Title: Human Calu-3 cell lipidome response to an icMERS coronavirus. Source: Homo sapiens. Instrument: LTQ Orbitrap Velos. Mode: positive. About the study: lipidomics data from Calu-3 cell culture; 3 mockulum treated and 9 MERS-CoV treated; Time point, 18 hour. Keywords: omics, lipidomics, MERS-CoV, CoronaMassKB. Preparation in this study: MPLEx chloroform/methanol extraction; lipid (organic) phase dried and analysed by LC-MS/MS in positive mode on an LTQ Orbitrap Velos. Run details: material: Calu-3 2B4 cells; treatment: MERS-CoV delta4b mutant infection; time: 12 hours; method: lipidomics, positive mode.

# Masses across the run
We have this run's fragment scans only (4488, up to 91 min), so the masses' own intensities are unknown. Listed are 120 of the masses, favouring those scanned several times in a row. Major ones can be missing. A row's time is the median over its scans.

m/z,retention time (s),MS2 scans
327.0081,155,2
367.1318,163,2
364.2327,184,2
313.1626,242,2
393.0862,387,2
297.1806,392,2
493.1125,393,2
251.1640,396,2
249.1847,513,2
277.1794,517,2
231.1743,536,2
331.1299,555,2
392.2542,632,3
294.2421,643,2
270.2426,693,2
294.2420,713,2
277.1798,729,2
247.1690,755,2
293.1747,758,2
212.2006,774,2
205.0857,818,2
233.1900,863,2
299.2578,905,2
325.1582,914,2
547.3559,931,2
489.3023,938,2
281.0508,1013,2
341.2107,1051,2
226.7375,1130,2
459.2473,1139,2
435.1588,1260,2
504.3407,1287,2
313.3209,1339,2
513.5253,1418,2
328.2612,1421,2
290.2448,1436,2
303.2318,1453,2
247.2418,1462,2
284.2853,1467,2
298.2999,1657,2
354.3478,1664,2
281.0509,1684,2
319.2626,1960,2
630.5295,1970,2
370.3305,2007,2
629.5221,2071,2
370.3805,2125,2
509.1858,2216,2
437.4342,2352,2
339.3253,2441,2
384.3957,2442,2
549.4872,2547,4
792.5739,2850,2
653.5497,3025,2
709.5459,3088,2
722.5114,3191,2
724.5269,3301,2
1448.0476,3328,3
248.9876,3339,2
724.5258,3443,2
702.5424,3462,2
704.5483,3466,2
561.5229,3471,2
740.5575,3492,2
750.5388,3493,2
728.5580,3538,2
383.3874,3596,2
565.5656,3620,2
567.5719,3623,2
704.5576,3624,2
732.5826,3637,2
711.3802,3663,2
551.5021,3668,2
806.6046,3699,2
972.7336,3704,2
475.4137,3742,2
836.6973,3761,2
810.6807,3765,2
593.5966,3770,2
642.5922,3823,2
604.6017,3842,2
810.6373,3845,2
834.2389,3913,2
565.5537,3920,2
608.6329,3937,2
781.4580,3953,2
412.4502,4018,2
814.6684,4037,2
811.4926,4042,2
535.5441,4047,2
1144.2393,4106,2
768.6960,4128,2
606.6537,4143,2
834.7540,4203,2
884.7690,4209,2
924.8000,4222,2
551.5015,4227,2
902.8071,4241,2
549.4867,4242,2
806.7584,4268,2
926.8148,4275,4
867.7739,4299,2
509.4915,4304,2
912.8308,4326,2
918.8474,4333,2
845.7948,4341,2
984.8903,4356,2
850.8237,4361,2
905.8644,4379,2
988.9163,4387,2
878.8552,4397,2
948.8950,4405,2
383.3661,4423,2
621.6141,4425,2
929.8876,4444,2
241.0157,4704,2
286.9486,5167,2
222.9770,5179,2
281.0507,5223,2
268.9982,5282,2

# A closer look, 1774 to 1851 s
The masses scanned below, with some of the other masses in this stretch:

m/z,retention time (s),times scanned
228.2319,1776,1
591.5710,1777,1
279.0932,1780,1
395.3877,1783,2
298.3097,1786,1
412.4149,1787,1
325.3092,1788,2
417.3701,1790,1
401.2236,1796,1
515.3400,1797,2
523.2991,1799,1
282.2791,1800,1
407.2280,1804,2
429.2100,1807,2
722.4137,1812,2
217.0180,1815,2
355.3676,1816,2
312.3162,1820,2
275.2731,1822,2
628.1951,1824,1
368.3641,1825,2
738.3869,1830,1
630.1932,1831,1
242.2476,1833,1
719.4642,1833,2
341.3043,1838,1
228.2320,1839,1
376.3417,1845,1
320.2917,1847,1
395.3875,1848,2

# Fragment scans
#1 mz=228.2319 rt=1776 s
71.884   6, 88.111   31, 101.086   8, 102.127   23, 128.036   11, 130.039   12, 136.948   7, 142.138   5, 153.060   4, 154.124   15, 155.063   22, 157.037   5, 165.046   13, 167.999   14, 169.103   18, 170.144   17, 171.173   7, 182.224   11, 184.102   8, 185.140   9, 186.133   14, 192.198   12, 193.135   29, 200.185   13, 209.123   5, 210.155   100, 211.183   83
Best ion formula, uncertain: C14H30NO+. This scan alone may not settle the call.

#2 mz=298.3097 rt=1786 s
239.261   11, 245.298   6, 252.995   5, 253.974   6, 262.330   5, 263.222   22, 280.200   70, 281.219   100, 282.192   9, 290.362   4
Best ion formula, uncertain: C19H40NO+.

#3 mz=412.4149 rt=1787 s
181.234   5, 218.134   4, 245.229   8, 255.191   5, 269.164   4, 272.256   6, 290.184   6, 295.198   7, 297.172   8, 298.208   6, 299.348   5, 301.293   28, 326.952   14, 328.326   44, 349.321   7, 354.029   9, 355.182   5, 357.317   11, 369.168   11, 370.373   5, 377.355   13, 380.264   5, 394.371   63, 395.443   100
Best ion formula, uncertain: C26H54NO2+. Much of the strong signal is not assigned to this ion.

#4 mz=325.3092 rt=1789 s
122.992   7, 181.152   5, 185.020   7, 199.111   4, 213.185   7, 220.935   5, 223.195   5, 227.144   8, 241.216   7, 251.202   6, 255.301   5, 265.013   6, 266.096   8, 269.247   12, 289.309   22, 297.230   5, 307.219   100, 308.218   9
Best ion formula, uncertain: C21H41O2+. This scan alone may not settle the call.

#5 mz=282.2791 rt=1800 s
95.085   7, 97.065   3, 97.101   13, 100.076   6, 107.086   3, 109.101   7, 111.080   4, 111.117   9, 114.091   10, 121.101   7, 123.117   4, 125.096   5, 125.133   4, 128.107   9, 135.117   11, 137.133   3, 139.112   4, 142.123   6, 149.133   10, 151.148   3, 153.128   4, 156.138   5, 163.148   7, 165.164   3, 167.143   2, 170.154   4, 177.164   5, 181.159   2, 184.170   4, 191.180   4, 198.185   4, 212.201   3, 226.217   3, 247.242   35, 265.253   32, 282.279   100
Tentatively the lipid FA 18:1 amide (C18H35NO, [M+H]+).
Peak assignments: 95.085: C7H11+; 97.065: C6H9O+; 97.101: C7H13+; 100.076: C5H10NO+; 107.086: C8H11+; 109.101: C8H13+; 111.080: C7H11O+; 111.117: C8H15+; 114.091: C6H12NO+; 121.101: C9H13+; 123.117: C9H15+; 125.096: C8H13O+; 125.133: C9H17+; 128.107: C7H14NO+; 135.117: C10H15+; 137.133: C10H17+; 139.112: C9H15O+; 142.123: C8H16NO+; 149.133: C11H17+; 151.148: C11H19+; 153.128: C10H17O+; 156.138: C9H18NO+; 165.164: C12H21+; 167.143: C11H19O+; 170.154: C10H20NO+; 181.159: C12H21O+; 184.170: C11H22NO+ loss of C7H14; 198.185: C12H24NO+ loss of C6H12; 212.201: C13H26NO+ loss of C5H10; 226.217: C14H28NO+ loss of C4H8; 247.242: C18H31+ loss of H2O + NH3; 265.253: C18H33O+ loss of NH3; 282.279: C18H36NO+ (precursor)

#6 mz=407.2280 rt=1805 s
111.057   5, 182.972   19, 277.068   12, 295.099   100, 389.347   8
Composition C20H39O4S2+; not identified further. This scan alone may not settle the call. Much of the strong signal is not assigned to this ion.

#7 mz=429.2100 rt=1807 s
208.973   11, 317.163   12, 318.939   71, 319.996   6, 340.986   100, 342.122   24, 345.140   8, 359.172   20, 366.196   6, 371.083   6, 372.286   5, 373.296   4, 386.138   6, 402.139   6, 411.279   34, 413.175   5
Composition C20H38NaO4S2+; not identified further. This ion alone may not settle the call.

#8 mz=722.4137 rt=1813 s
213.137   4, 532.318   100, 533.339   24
Tentatively Antioxidant TH-1790, Cc1cc(C(C)(C)C)c(O)c(C)c1Cn1c(=O)n(Cc2c(C)cc(C(C)(C)C)c(O)c2C)c(=O)n(Cc2c(C)cc(C(C)(C)C)c(O)c2C)c1=O (C42H57N3O6, [M+Na]+). This scan alone may not settle the call.
Candidates for C42H57N3O6 [M+Na]+, with the chance of each: Antioxidant TH-1790, Cc1cc(C(C)(C)C)c(O)c(C)c1Cn1c(=O)n(Cc2c(C)cc(C(C)(C)C)c(O)c2C)c(=O)n(Cc2c(C)cc(C(C)(C)C)c(O)c2C)c1=O, p=53%; CCc1cc(Cn2c(=O)n(Cc3cc(CC)c(O)c(C(C)(C)C)c3)c(=O)n(Cc3cc(CC)c(O)c(C(C)(C)C)c3)c2=O)cc(C(C)(C)C)c1O, p=3%; CC(C)c1cc(Cn2c(=O)n(Cc3cc(C(C)C)c(O)c(C(C)C)c3)c(=O)n(Cc3cc(C(C)C)c(O)c(C(C)C)c3)c2=O)cc(C(C)C)c1O, p=3%; other, p=41%

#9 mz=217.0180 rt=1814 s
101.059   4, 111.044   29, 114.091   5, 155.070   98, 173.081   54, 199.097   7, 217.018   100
Small ions: 111.044 C6H7O2+.

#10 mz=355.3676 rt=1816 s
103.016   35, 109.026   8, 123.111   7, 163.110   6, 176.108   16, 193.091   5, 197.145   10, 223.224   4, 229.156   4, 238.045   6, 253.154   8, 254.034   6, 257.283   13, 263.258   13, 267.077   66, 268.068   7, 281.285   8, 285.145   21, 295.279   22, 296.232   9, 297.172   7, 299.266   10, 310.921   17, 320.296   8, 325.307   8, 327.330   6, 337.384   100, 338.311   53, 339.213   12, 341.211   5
Likely siloxane background ion. This scan alone may not settle the call.

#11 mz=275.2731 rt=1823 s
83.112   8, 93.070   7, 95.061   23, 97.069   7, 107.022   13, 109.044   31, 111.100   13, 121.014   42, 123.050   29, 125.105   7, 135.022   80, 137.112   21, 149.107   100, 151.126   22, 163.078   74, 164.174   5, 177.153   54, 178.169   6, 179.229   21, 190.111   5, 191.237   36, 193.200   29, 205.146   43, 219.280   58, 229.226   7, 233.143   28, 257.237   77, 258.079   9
Small ions: 93.070 C7H9+.

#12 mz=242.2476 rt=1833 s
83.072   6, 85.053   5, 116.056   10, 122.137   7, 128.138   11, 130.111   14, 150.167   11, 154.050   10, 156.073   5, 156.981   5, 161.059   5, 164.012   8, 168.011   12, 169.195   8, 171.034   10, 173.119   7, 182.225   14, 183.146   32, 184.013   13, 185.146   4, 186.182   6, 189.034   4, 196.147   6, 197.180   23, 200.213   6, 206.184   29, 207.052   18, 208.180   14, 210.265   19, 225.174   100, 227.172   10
Small ions: 169.195 C12H25+.

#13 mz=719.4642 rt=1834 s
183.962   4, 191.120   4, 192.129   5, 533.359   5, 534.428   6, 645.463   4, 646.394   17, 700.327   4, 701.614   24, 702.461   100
Formula candidates: C39H69NaO8P+ 0.09.

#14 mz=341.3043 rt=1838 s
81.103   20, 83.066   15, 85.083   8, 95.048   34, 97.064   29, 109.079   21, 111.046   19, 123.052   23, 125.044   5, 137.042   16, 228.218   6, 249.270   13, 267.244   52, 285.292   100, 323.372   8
Best ion formula, uncertain: C21H41O3+. This scan alone may not settle the call.

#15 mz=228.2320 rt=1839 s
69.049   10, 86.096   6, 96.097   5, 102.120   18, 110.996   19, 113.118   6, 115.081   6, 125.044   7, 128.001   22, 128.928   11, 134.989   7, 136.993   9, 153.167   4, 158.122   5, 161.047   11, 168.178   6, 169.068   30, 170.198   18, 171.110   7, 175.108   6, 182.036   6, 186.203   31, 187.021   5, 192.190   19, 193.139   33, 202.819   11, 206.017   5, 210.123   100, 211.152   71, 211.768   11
Best ion formula, uncertain: C14H30NO+.

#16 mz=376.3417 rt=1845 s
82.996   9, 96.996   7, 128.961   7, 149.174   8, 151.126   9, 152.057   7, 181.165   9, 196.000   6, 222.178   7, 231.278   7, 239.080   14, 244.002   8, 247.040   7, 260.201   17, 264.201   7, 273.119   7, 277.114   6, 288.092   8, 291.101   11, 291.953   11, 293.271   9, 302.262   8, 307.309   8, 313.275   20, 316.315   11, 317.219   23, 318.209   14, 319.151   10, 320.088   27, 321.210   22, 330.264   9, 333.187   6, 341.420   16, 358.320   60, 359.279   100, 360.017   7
Best ion formula, uncertain: C21H46NO4+. This scan alone may not settle the call.

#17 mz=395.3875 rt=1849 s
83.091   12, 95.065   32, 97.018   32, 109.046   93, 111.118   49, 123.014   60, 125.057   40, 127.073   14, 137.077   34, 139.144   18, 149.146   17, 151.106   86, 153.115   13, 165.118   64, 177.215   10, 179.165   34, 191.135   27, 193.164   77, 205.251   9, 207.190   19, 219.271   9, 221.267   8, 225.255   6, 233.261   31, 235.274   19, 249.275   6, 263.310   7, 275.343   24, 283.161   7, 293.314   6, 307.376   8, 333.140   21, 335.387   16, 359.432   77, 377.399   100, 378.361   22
Composition C26H51O2+; not identified further. This scan alone may not settle the call. Much of the strong signal is not assigned to this ion.

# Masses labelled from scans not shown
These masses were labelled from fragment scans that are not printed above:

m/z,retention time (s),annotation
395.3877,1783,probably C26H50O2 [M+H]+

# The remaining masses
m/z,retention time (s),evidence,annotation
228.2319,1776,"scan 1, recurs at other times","tentatively C14H30NO+ (perhaps background, or a peak's tail)"
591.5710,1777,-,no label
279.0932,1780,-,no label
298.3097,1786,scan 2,tentatively C19H40NO+
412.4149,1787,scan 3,tentatively C26H54NO2+ (the spectrum may be mixed)
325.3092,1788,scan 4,tentatively C21H41O2+
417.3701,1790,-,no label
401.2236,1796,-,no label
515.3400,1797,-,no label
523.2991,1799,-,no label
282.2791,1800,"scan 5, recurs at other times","tentatively FA 18:1 amide, C18H35NO [M+H]+, usually a lab contaminant (perhaps background, or a peak's tail)"
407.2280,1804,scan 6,probably C20H39O4S2+ (the spectrum may be mixed)
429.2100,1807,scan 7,probably C20H38NaO4S2+
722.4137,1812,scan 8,"tentatively Antioxidant TH-1790, C42H57N3O6 [M+Na]+, usually a lab contaminant"
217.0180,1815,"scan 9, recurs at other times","no label (perhaps background, or a peak's tail)"
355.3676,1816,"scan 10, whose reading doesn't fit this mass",no label
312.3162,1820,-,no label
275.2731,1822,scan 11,no label
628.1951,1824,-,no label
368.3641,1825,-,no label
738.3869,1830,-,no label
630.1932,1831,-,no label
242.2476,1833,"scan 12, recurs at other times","no label (perhaps background, or a peak's tail)"
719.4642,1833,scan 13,no label
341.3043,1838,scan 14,tentatively C21H41O3+
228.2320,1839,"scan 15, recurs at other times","tentatively C14H30NO+ (perhaps background, or a peak's tail)"
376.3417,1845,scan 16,tentatively C21H46NO4+
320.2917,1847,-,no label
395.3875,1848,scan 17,probably C26H51O2+ (the spectrum may be mixed)